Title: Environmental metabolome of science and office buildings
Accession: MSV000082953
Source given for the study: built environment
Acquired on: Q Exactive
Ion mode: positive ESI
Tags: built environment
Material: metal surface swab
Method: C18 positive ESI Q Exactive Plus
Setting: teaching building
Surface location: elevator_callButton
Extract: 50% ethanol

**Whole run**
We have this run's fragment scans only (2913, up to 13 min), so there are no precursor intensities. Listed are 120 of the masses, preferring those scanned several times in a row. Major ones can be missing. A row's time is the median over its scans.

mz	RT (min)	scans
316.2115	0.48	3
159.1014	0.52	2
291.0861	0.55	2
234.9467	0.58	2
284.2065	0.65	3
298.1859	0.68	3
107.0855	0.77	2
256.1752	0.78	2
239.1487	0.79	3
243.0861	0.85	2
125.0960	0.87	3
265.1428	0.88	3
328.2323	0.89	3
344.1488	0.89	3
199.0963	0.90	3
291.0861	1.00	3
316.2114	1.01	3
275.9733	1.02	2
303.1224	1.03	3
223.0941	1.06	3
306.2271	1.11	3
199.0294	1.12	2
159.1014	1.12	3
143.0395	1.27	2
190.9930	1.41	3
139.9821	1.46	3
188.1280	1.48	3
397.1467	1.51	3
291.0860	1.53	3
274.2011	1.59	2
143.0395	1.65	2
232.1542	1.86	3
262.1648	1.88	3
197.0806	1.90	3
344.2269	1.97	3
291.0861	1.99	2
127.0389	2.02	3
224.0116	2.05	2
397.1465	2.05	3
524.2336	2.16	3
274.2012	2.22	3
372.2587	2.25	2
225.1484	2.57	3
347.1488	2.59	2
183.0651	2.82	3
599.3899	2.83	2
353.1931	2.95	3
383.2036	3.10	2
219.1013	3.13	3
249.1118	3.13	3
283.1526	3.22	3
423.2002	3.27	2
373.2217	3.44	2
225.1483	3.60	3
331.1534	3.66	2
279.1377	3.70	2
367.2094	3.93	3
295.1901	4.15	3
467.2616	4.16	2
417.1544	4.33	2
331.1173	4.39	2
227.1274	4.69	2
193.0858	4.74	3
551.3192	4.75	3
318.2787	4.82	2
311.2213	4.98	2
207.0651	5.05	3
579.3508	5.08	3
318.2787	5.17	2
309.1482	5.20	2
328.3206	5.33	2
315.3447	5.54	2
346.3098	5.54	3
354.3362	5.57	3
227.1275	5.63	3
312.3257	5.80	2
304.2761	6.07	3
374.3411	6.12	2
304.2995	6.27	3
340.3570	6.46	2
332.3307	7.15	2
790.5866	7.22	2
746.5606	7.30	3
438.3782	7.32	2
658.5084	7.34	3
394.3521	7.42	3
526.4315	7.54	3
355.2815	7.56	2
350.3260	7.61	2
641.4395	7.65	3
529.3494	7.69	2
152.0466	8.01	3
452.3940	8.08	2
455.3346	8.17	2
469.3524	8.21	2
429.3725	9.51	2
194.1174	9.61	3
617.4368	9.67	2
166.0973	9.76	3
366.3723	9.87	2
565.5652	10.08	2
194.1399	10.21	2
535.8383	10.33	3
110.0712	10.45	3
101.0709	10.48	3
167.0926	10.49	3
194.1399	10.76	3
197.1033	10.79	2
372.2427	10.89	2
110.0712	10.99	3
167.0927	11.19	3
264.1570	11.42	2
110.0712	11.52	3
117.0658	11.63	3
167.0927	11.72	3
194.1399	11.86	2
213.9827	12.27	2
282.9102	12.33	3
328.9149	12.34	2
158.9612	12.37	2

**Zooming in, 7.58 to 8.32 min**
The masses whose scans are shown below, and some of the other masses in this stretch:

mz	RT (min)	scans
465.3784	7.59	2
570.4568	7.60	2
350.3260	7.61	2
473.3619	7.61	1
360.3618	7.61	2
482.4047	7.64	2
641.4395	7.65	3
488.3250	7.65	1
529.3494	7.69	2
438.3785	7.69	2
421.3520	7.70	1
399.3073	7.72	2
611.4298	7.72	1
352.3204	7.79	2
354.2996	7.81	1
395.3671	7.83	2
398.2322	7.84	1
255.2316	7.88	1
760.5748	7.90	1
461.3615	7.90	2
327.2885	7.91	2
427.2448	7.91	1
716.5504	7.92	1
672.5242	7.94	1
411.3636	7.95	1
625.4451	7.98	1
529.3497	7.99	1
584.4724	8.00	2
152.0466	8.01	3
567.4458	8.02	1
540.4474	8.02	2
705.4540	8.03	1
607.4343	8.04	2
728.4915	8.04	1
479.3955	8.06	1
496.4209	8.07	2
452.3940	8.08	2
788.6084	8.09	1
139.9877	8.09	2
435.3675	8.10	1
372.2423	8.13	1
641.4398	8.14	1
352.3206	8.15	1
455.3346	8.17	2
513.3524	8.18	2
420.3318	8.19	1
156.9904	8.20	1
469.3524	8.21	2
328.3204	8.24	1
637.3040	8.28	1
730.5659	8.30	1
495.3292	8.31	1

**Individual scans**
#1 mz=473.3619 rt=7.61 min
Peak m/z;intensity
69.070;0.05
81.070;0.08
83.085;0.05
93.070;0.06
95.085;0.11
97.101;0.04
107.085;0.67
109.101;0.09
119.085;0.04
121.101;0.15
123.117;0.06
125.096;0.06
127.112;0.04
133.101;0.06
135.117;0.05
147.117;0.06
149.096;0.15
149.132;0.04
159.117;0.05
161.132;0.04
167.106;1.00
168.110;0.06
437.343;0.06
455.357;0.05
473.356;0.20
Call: Likely formula C30H48O4 ([M+H]+, ion C30H49O4+). Confidence 0.74.
Chance of each structure for C30H48O4 [M+H]+:
- Maslinic acid, CC1(C)CCC2(C(=O)O)CCC3(C)C(=CCC4C5(C)CC(O)C(O)C(C)(C)C5CCC43C)C2C1: 8%
- Salaspermic acid, CC1C2(O)CCC3C4(C)CCC5(C)C6CC(C)(C(=O)O)CCC6(C)CCC5(C)C4CCC13CO2: 7%
- alphitolic acid, C=C(C)C1CCC2(C(=O)O)CCC3(C)C(CCC4C5(C)CC(O)C(O)C(C)(C)C5CCC43C)C12: 5%
- CC(=O)OC1CCC23CC24CCC2(C)C(C(C)CCC(=O)O)CCC2(C)C4CCC3(C)C1(C)C: 4%
- none of these: 76%
Assigned peaks:
- 473.356 C30H49O4+ (precursor)
- 167.106 C10H15O2+
- 161.132 C12H17+
- 159.117 C12H15+
- 149.132 C11H17+
- 149.096 C10H13O+
- 147.117 C11H15+
- 135.117 C10H15+
- 133.101 C10H13+
- 127.112 C8H15O+
- 125.096 C8H13O+
- 123.117 C9H15+
- 121.101 C9H13+
- 119.085 C9H11+
- 109.101 C8H13+
- 107.085 C8H11+
- 97.101 C7H13+
- 95.085 C7H11+
- 93.070 C7H9+
- 83.085 C6H11+
- 81.070 C6H9+
- 69.070 C5H9+

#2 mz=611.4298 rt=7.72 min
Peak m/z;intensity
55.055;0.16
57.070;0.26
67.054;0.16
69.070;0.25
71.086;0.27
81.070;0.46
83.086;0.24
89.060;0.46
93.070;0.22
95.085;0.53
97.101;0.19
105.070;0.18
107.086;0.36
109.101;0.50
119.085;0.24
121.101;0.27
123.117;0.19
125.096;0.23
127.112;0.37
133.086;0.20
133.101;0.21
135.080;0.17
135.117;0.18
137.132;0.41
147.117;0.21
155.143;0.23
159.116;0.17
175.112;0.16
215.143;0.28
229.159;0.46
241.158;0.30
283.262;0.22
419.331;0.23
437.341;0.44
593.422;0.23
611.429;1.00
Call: The ion is C38H59O6+. Confidence 0.93.
Assigned peaks:
- 611.429 C38H59O6+ (precursor)
- 593.422 C38H57O5+
- 437.341 C30H45O2+
- 419.331 C30H43O+
- 283.262 C18H35O2+
- 241.158 C17H21O+
- 229.159 C16H21O+
- 215.143 C15H19O+
- 175.112 C12H15O+
- 159.116 C12H15+
- 155.143 C10H19O+
- 147.117 C11H15+
- 137.132 C10H17+
- 135.117 C10H15+
- 135.080 C9H11O+
- 133.101 C10H13+
- 127.112 C8H15O+
- 125.096 C8H13O+
- 123.117 C9H15+
- 121.101 C9H13+
- 119.085 C9H11+
- 109.101 C8H13+
- 107.086 C8H11+
- 105.070 C8H9+
- 97.101 C7H13+
- 95.085 C7H11+
- 93.070 C7H9+
- 83.086 C6H11+
- 81.070 C6H9+
- 71.086 C5H11+
- 69.070 C5H9+
- 67.054 C5H7+
- 57.070 C4H9+
- 55.055 C4H7+

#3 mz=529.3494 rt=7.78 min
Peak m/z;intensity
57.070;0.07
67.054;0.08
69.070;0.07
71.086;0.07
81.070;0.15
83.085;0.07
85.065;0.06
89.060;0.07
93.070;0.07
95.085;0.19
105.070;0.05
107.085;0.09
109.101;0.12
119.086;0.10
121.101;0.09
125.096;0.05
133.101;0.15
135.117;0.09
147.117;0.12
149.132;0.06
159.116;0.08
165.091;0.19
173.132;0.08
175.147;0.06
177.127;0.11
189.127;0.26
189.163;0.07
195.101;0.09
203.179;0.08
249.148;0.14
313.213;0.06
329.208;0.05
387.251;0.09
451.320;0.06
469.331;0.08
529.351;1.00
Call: The ion is C30H50NaO6+. Another ion of the same compound would help confirm this. Confidence 0.95.
Assigned peaks:
- 529.351 C30H50NaO6+ (precursor)
- 469.331 C30H45O4+
- 451.320 C30H43O3+
- 329.208 C19H30NaO3+
- 313.213 C19H30NaO2+
- 249.148 C15H21O3+
- 203.179 C15H23+
- 195.101 C11H15O3+
- 189.163 C14H21+
- 189.127 C13H17O+
- 177.127 C12H17O+
- 175.147 C13H19+
- 173.132 C13H17+
- 165.091 C10H13O2+
- 159.116 C12H15+
- 149.132 C11H17+
- 147.117 C11H15+
- 135.117 C10H15+
- 133.101 C10H13+
- 125.096 C8H13O+
- 121.101 C9H13+
- 119.086 C9H11+
- 109.101 C8H13+
- 107.085 C8H11+
- 105.070 C8H9+
- 95.085 C7H11+
- 93.070 C7H9+
- 85.065 C5H9O+
- 83.085 C6H11+
- 81.070 C6H9+
- 71.086 C5H11+
- 69.070 C5H9+
- 67.054 C5H7+
- 57.070 C4H9+

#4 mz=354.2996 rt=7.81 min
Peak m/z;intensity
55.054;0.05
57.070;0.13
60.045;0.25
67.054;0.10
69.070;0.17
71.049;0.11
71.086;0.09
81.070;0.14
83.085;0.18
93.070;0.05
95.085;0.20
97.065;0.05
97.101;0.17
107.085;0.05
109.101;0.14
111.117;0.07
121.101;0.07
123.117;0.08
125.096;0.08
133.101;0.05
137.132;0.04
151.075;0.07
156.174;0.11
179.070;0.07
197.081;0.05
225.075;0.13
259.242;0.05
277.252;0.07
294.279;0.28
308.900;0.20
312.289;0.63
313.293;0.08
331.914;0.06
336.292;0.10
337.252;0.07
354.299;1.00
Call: Likely formula C21H39NO3 ([M+H]+, ion C21H40NO3+). Confidence 0.73.
Assigned peaks:
- 354.299 C21H40NO3+ (precursor)
- 312.289 C19H38NO2+
- 294.279 C19H36NO+
- 277.252 C19H33O+
- 259.242 C19H31+
- 156.174 C10H22N+
- 151.075 C9H11O2+
- 137.132 C10H17+
- 133.101 C10H13+
- 125.096 C8H13O+
- 123.117 C9H15+
- 121.101 C9H13+
- 111.117 C8H15+
- 109.101 C8H13+
- 107.085 C8H11+
- 97.101 C7H13+
- 97.065 C6H9O+
- 95.085 C7H11+
- 93.070 C7H9+
- 83.085 C6H11+
- 81.070 C6H9+
- 71.086 C5H11+
- 71.049 C4H7O+
- 69.070 C5H9+
- 67.054 C5H7+
- 60.045 C2H6NO+
- 57.070 C4H9+
- 55.054 C4H7+

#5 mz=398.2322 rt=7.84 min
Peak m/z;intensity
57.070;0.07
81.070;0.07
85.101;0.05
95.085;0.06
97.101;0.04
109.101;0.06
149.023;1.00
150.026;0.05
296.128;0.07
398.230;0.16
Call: The ion is C24H32NO4+. Confidence 0.99.
Assigned peaks:
- 398.230 C24H32NO4+ (precursor)
- 296.128 C18H18NO3+
- 149.023 C8H5O3+
- 109.101 C8H13+
- 97.101 C7H13+
- 95.085 C7H11+
- 85.101 C6H13+
- 81.070 C6H9+
- 57.070 C4H9+

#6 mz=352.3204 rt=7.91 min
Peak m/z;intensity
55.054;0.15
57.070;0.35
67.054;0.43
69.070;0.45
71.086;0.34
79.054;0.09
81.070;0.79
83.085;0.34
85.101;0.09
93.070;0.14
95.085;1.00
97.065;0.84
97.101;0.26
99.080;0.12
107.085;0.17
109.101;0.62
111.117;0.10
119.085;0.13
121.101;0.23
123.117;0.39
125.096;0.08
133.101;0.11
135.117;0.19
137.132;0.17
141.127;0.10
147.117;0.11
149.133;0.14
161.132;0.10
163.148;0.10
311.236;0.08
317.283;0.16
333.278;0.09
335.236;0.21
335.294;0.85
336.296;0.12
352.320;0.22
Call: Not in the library, but it fragments like FA 18:1 amide offset by +70.0419 = +C4H6O. Formula C22H41NO2, [M+H]+. The formula is firmer than the structure.
Assigned peaks:
- 352.320 C22H42NO2+ (precursor)
- 335.294 C22H39O2+
- 317.283 C22H37O+
- 163.148 C12H19+
- 149.133 C11H17+
- 141.127 C9H17O+
- 137.132 C10H17+
- 135.117 C10H15+
- 125.096 C8H13O+
- 123.117 C9H15+
- 121.101 C9H13+
- 111.117 C8H15+
- 109.101 C8H13+
- 107.085 C8H11+
- 97.101 C7H13+
- 97.065 C6H9O+
- 95.085 C7H11+
- 93.070 C7H9+
- 85.101 C6H13+
- 83.085 C6H11+
- 81.070 C6H9+
- 79.054 C6H7+
- 71.086 C5H11+
- 69.070 C5H9+
- 67.054 C5H7+
- 57.070 C4H9+
- 55.054 C4H7+

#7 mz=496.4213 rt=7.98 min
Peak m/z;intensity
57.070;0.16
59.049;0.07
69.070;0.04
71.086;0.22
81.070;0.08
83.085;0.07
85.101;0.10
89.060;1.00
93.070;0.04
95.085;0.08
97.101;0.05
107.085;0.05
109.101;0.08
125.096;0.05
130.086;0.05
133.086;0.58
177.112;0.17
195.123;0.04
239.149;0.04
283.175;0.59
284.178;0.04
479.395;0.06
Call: Tentatively 3,6,9,12,15,18-Hexaoxadotriacontan-1-ol, CCCCCCCCCCCCCCOCCOCCOCCOCCOCCOCCO or a related isomer (C26H54O7, [M+NH4]+). Confidence 0.55.
Assigned peaks:
- 479.395 C26H55O7+
- 283.175 C12H27O7+
- 239.149 C10H23O6+
- 195.123 C8H19O5+
- 125.096 C8H13O+
- 109.101 C8H13+
- 107.085 C8H11+
- 97.101 C7H13+
- 95.085 C7H11+
- 93.070 C7H9+
- 85.101 C6H13+
- 83.085 C6H11+
- 81.070 C6H9+
- 71.086 C5H11+
- 69.070 C5H9+
- 59.049 C3H7O+
- 57.070 C4H9+

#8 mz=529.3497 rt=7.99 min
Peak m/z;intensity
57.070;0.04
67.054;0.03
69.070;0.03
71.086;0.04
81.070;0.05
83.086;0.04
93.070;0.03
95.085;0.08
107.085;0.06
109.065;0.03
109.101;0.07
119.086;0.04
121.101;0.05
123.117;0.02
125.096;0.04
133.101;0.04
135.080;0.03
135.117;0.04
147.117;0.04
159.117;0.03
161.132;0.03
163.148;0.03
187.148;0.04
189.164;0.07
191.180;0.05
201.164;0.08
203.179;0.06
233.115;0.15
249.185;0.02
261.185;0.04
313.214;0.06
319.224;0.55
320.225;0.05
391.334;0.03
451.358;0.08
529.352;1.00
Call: Likely formula C30H50O6 ([M+Na]+, ion C30H50NaO6+). Confidence 0.80.
Assigned peaks:
- 529.352 C30H50NaO6+ (precursor)
- 319.224 C18H32NaO3+
- 313.214 C19H30NaO2+
- 261.185 C17H25O2+
- 249.185 C16H25O2+
- 233.115 C12H18NaO3+
- 203.179 C15H23+
- 201.164 C15H21+
- 191.180 C14H23+
- 189.164 C14H21+
- 187.148 C14H19+
- 163.148 C12H19+
- 161.132 C12H17+
- 159.117 C12H15+
- 147.117 C11H15+
- 135.117 C10H15+
- 135.080 C9H11O+
- 133.101 C10H13+
- 125.096 C8H13O+
- 123.117 C9H15+
- 121.101 C9H13+
- 119.086 C9H11+
- 109.101 C8H13+
- 109.065 C7H9O+
- 107.085 C8H11+
- 95.085 C7H11+
- 93.070 C7H9+
- 83.086 C6H11+
- 81.070 C6H9+
- 71.086 C5H11+
- 69.070 C5H9+
- 67.054 C5H7+
- 57.070 C4H9+

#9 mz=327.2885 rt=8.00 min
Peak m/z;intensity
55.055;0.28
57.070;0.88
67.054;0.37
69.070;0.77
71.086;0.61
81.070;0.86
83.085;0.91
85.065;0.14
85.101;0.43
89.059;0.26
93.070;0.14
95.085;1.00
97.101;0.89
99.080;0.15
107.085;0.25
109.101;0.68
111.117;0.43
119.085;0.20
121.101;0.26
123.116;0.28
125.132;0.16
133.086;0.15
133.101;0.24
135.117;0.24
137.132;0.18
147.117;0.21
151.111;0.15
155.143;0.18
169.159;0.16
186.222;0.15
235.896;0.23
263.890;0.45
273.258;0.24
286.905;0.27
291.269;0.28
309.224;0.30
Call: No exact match. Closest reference: 9,10-Dihydroxystearic acid, CCCCCCCCC(O)C(O)CCCCCCCC(=O)O ([M+H-H2O]+ 299.2581), shifted by +28.0313 (+C2H4). That gives C20H39O3+. Most simply C2H4 more (chain two carbons longer, or two methyls), position undetermined. The link is tentative.
Assigned peaks:
- 291.269 C20H35O+
- 273.258 C20H33+
- 169.159 C11H21O+
- 155.143 C10H19O+
- 147.117 C11H15+
- 137.132 C10H17+
- 133.101 C10H13+
- 125.132 C9H17+
- 123.116 C9H15+
- 111.117 C8H15+
- 109.101 C8H13+
- 97.101 C7H13+
- 95.085 C7H11+
- 85.101 C6H13+
- 83.085 C6H11+
- 81.070 C6H9+
- 71.086 C5H11+
- 69.070 C5H9+
- 67.054 C5H7+
- 57.070 C4H9+
- 55.055 C4H7+

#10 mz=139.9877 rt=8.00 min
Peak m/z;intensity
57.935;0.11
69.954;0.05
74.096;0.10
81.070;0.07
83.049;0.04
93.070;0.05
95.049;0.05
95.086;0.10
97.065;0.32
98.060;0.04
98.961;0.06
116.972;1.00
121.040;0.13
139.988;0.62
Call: Reads as inorganic or metal-containing ion. A better scan would help confirm this. Confidence 0.78.

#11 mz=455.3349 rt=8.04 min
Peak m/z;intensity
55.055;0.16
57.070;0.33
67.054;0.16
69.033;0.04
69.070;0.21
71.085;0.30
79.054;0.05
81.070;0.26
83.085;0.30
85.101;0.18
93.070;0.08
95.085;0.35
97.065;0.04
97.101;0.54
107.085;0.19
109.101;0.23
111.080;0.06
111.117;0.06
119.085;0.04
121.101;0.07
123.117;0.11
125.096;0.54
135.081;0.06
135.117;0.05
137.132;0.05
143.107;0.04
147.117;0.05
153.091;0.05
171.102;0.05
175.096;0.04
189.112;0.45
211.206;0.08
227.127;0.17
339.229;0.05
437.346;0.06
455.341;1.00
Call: Small ions: 171.102 C9H15O3+, 147.117 C11H15+, 143.107 C8H15O2+, 137.132 C10H17+, 135.117 C10H15+, 135.081 C9H11O+, 125.096 C8H13O+, 123.117 C9H15+, 121.101 C9H13+, 119.085 C9H11+, 111.117 C8H15+, 111.080 C7H11O+, 109.101 C8H13+, 107.085 C8H11+, 97.101 C7H13+, 97.065 C6H9O+, 95.085 C7H11+, 93.070 C7H9+, 85.101 C6H13+, 83.085 C6H11+, 81.070 C6H9+, 79.054 C6H7+, 71.085 C5H11+, 69.070 C5H9+, 69.033 C4H5O+, 67.054 C5H7+, 57.070 C4H9+, 55.055 C4H7+. Candidate ion formulas, none certain: C26H47O6+ 0.45. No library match. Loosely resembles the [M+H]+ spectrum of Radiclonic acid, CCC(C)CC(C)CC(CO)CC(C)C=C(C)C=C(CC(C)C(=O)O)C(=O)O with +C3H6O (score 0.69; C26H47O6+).

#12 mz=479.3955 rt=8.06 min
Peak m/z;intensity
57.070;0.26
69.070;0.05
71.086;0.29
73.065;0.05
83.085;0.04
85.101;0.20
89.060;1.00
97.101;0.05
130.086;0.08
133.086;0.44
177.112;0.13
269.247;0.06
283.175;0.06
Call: Appears at about the same time as scan 7, and together they fit one molecule, C26H54O7, as [M+NH4]+ there and [M+H]+ here. Tentatively 3,6,9,12,15,18-Hexaoxadotriacontan-1-ol, CCCCCCCCCCCCCCOCCOCCOCCOCCOCCOCCO or a related isomer (C26H54O7, [M+H]+). Confidence 0.66.
Assigned peaks:
- 283.175 C12H27O7+
- 97.101 C7H13+
- 85.101 C6H13+
- 83.085 C6H11+
- 73.065 C4H9O+
- 71.086 C5H11+
- 69.070 C5H9+
- 57.070 C4H9+

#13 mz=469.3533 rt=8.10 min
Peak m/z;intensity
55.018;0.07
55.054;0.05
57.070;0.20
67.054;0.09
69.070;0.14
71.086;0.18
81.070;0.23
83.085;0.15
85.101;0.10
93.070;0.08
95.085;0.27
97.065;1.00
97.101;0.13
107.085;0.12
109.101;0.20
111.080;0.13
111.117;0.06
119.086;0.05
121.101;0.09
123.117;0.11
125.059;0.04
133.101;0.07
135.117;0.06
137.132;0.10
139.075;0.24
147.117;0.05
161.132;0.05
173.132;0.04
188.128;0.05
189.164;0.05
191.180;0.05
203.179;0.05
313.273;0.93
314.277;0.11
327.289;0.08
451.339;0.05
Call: Tentative composition C27H49O6+. A better scan would help confirm this. Confidence 0.66.
Assigned peaks:
- 327.289 C20H39O3+
- 313.273 C19H37O3+
- 203.179 C15H23+
- 191.180 C14H23+
- 189.164 C14H21+
- 173.132 C13H17+
- 161.132 C12H17+
- 147.117 C11H15+
- 139.075 C8H11O2+
- 137.132 C10H17+
- 135.117 C10H15+
- 133.101 C10H13+
- 125.059 C7H9O2+
- 123.117 C9H15+
- 121.101 C9H13+
- 119.086 C9H11+
- 111.117 C8H15+
- 111.080 C7H11O+
- 109.101 C8H13+
- 107.085 C8H11+
- 97.101 C7H13+
- 97.065 C6H9O+
- 95.085 C7H11+
- 93.070 C7H9+
- 85.101 C6H13+
- 83.085 C6H11+
- 81.070 C6H9+
- 71.086 C5H11+
- 69.070 C5H9+
- 67.054 C5H7+
- 57.070 C4H9+
- 55.054 C4H7+
- 55.018 C3H3O+

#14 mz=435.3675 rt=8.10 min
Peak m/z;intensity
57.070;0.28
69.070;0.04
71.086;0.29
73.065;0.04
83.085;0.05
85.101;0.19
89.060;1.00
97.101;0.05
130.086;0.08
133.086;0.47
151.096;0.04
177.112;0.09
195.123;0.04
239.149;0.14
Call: Tentatively CCCCCCCCCCCCCCOCCOCCOCCOCCOCCO or a related isomer (C24H50O6, [M+H]+). Confidence 0.54. Likely class: Organooxygen compounds.
Assigned peaks:
- 239.149 C10H23O6+
- 195.123 C8H19O5+
- 151.096 C6H15O4+
- 97.101 C7H13+
- 85.101 C6H13+
- 83.085 C6H11+
- 73.065 C4H9O+
- 71.086 C5H11+
- 69.070 C5H9+
- 57.070 C4H9+

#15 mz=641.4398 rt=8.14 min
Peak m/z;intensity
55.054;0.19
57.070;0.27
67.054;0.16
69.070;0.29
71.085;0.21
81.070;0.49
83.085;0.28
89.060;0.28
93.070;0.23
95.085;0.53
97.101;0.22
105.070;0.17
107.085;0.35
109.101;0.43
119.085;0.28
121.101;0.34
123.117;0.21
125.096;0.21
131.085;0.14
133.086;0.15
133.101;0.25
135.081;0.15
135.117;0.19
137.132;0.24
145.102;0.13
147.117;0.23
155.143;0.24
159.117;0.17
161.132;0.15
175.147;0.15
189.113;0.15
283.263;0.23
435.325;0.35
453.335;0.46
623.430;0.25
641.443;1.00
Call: Tentative composition C39H61O7+. Confidence 0.87.
Assigned peaks:
- 641.443 C39H61O7+ (precursor)
- 623.430 C39H59O6+
- 453.335 C30H45O3+
- 435.325 C30H43O2+
- 283.263 C18H35O2+
- 189.113 C9H17O4+
- 175.147 C13H19+
- 161.132 C12H17+
- 159.117 C12H15+
- 155.143 C10H19O+
- 147.117 C11H15+
- 145.102 C11H13+
- 137.132 C10H17+
- 135.117 C10H15+
- 135.081 C9H11O+
- 133.101 C10H13+
- 131.085 C10H11+
- 125.096 C8H13O+
- 123.117 C9H15+
- 121.101 C9H13+
- 119.085 C9H11+
- 109.101 C8H13+
- 107.085 C8H11+
- 105.070 C8H9+
- 97.101 C7H13+
- 95.085 C7H11+
- 93.070 C7H9+
- 83.085 C6H11+
- 81.070 C6H9+
- 71.085 C5H11+
- 69.070 C5H9+
- 67.054 C5H7+
- 57.070 C4H9+
- 55.054 C4H7+

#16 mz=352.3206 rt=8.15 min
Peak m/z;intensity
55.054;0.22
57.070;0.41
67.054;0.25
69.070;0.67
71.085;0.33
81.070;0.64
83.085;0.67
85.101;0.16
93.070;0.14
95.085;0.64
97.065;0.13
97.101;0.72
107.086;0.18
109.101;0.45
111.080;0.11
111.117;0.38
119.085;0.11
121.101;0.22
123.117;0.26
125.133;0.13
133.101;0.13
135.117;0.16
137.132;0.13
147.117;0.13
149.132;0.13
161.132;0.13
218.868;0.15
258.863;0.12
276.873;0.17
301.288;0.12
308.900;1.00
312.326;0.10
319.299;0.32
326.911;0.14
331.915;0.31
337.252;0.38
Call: Tentative composition C22H42NO2+. Confidence 0.63.
Assigned peaks:
- 161.132 C12H17+
- 149.132 C11H17+
- 147.117 C11H15+
- 137.132 C10H17+
- 135.117 C10H15+
- 133.101 C10H13+
- 125.133 C9H17+
- 123.117 C9H15+
- 121.101 C9H13+
- 119.085 C9H11+
- 111.117 C8H15+
- 111.080 C7H11O+
- 109.101 C8H13+
- 107.086 C8H11+
- 97.101 C7H13+
- 97.065 C6H9O+
- 95.085 C7H11+
- 93.070 C7H9+
- 85.101 C6H13+
- 83.085 C6H11+
- 81.070 C6H9+
- 71.085 C5H11+
- 69.070 C5H9+
- 67.054 C5H7+
- 57.070 C4H9+
- 55.054 C4H7+

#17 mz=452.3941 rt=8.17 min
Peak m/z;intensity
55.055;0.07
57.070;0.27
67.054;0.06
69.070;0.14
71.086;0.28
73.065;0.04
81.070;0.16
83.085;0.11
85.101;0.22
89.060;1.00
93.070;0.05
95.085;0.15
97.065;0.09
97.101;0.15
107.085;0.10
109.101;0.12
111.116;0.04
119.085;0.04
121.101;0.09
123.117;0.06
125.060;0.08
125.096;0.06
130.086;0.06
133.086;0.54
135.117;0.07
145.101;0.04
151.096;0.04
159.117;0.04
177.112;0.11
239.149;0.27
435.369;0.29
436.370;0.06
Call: Appears at about the same time as scan 14, and together they fit one molecule, C24H50O6, as [M+H]+ there and [M+NH4]+ here. Tentatively CCCCCCCCCCCCCCOCCOCCOCCOCCOCCO or a related isomer (C24H50O6, [M+NH4]+). Confidence 0.51.
Assigned peaks:
- 239.149 C10H23O6+
- 159.117 C12H15+
- 151.096 C6H15O4+
- 145.101 C11H13+
- 135.117 C10H15+
- 125.096 C8H13O+
- 125.060 C7H9O2+
- 123.117 C9H15+
- 121.101 C9H13+
- 119.085 C9H11+
- 111.116 C8H15+
- 109.101 C8H13+
- 107.085 C8H11+
- 97.101 C7H13+
- 97.065 C6H9O+
- 95.085 C7H11+
- 93.070 C7H9+
- 85.101 C6H13+
- 83.085 C6H11+
- 81.070 C6H9+
- 73.065 C4H9O+
- 71.086 C5H11+
- 69.070 C5H9+
- 67.054 C5H7+
- 57.070 C4H9+
- 55.055 C4H7+

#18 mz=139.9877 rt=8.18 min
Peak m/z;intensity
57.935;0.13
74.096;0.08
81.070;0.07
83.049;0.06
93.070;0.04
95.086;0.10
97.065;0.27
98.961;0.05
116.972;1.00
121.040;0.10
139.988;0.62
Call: Reads as inorganic or metal-containing ion. A better scan would help confirm this. Confidence 0.78.

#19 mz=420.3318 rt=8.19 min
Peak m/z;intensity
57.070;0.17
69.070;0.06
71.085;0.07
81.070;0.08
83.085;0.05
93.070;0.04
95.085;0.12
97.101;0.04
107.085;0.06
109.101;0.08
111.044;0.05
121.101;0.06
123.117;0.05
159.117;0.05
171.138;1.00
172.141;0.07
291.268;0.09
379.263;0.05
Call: Likely formula C22H42O6 ([M+NH4]+, ion C22H46NO6+). Confidence 0.96.
Assigned peaks:
- 291.268 C20H35O+
- 171.138 C10H19O2+
- 159.117 C12H15+
- 123.117 C9H15+
- 121.101 C9H13+
- 111.044 C6H7O2+
- 109.101 C8H13+
- 107.085 C8H11+
- 97.101 C7H13+
- 95.085 C7H11+
- 93.070 C7H9+
- 83.085 C6H11+
- 81.070 C6H9+
- 71.085 C5H11+
- 69.070 C5H9+
- 57.070 C4H9+

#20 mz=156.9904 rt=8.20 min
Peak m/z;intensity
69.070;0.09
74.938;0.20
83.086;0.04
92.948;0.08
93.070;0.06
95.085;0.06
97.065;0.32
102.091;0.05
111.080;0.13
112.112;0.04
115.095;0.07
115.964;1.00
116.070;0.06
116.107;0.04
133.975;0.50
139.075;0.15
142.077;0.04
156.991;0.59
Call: Reads as inorganic or metal-containing ion. A better scan would help confirm this. Confidence 0.78.

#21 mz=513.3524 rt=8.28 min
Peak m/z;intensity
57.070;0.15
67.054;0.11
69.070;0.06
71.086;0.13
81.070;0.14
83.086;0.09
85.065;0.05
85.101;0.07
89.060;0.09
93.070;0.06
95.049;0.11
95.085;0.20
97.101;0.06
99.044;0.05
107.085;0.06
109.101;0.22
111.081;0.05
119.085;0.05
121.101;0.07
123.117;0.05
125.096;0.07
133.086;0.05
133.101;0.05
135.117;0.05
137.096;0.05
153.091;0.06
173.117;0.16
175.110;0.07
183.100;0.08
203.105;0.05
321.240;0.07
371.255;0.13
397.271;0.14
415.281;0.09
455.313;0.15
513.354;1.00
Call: Small ions: 173.117 C9H17O3+, 137.096 C9H13O+, 135.117 C10H15+, 133.101 C10H13+, 133.086 C6H13O3+, 125.096 C8H13O+, 123.117 C9H15+, 121.101 C9H13+, 119.085 C9H11+, 111.081 C7H11O+, 109.101 C8H13+, 107.085 C8H11+, 99.044 C5H7O2+, 97.101 C7H13+, 95.085 C7H11+, 95.049 C6H7O+, 93.070 C7H9+, 89.060 C4H9O2+, 85.101 C6H13+, 85.065 C5H9O+, 83.086 C6H11+, 81.070 C6H9+, 71.086 C5H11+, 69.070 C5H9+, 67.054 C5H7+, 57.070 C4H9+. Often a marker: 133.086 (polyethylene glycol unit), 89.060 (polyethylene glycol unit); isomers are possible. No formula scored well. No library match.

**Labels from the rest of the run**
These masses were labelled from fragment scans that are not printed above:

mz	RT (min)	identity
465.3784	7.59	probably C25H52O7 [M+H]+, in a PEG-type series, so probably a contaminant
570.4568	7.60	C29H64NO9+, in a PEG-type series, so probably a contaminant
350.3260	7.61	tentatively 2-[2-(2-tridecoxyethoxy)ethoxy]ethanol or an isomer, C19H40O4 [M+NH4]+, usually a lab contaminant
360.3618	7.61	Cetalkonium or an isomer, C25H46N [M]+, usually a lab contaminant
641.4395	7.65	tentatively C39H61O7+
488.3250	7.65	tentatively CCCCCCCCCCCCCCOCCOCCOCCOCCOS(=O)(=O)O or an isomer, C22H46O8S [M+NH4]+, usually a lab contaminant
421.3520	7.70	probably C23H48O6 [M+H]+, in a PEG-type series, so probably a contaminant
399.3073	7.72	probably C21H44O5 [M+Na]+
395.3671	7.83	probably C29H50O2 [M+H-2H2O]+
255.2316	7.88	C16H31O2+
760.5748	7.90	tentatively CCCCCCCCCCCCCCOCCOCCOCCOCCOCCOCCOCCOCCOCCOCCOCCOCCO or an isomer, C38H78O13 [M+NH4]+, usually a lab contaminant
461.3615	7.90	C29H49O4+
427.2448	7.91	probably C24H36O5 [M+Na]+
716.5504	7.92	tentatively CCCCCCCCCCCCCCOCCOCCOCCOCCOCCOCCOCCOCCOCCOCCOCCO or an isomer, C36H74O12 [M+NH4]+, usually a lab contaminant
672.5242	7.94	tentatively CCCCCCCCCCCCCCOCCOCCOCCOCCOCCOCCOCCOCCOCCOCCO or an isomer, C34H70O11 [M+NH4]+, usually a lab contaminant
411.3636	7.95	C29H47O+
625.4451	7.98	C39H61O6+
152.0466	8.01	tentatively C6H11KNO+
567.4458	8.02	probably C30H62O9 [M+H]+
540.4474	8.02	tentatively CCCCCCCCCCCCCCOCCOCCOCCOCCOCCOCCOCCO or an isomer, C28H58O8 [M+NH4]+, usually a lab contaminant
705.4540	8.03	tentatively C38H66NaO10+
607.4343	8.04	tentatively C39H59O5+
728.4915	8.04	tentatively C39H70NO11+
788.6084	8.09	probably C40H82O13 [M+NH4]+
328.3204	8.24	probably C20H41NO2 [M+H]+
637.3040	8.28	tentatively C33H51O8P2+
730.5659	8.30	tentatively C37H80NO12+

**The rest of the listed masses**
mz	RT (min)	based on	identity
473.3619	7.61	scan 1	probably C30H48O4 [M+H]+
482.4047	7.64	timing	probably [M+NH4]+ of the molecule that gives 465.3784 (C25H52O7), in a PEG-type series, so probably a contaminant
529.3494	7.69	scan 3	probably C30H50NaO6+
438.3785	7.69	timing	probably [M+NH4]+ of the molecule that gives 421.3520 (C23H48O6), in a PEG-type series, so probably a contaminant
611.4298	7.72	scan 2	C38H59O6+
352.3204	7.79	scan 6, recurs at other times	probably C22H41NO2 [M+H]+ (perhaps background, or a peak's tail)
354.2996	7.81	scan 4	probably C21H39NO3 [M+H]+
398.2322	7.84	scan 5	C24H32NO4+
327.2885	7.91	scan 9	C20H39O3+
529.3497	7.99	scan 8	probably C30H50O6 [M+Na]+
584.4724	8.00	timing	probably [M+NH4]+ of the molecule that gives 567.4458 (C30H62O9)
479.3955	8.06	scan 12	tentatively 3,6,9,12,15,18-Hexaoxadotriacontan-1-ol or an isomer, C26H54O7 [M+H]+, usually a lab contaminant
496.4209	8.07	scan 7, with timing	probably [M+NH4]+ of the molecule that gives 479.3955 (tentatively 3,6,9,12,15,18-Hexaoxadotriacontan-1-ol or an isomer), usually a lab contaminant
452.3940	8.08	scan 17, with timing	probably [M+NH4]+ of the molecule that gives 435.3675 (tentatively CCCCCCCCCCCCCCOCCOCCOCCOCCOCCO or an isomer), usually a lab contaminant
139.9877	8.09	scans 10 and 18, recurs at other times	probably an inorganic or metal-containing ion (perhaps background, or a peak's tail)
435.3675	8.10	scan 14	tentatively CCCCCCCCCCCCCCOCCOCCOCCOCCOCCO or an isomer, C24H50O6 [M+H]+, usually a lab contaminant
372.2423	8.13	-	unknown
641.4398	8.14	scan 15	tentatively C39H61O7+
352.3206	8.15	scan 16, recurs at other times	tentatively C22H42NO2+ (perhaps background, or a peak's tail)
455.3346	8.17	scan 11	unknown
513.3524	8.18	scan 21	unknown
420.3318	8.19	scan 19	probably C22H42O6 [M+NH4]+
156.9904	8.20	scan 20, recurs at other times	probably an inorganic or metal-containing ion (perhaps background, or a peak's tail)
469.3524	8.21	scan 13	tentatively C27H49O6+
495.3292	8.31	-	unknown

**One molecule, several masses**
- At 7.59 min, 2 masses probably come from one molecule, C25H52O7, in a PEG-type series, so probably a contaminant: 465.3784 [M+H]+ and 482.4047 [M+NH4]+.
- At 7.70 min, 2 masses probably come from one molecule, C23H48O6, in a PEG-type series, so probably a contaminant: 421.3520 [M+H]+ and 438.3785 [M+NH4]+.
- At 8.02 min, 2 masses probably come from one molecule, C30H62O9: 567.4458 [M+H]+ and 584.4724 [M+NH4]+.
- At 8.06 min, 2 masses probably come from one molecule, tentatively 3,6,9,12,15,18-Hexaoxadotriacontan-1-ol or an isomer (C26H54O7), usually a lab contaminant: 479.3955 [M+H]+ and 496.4209 [M+NH4]+.
- At 8.10 min, 2 masses probably come from one molecule, tentatively CCCCCCCCCCCCCCOCCOCCOCCOCCOCCO or an isomer (C24H50O6), usually a lab contaminant: 435.3675 [M+H]+ and 452.3940 [M+NH4]+.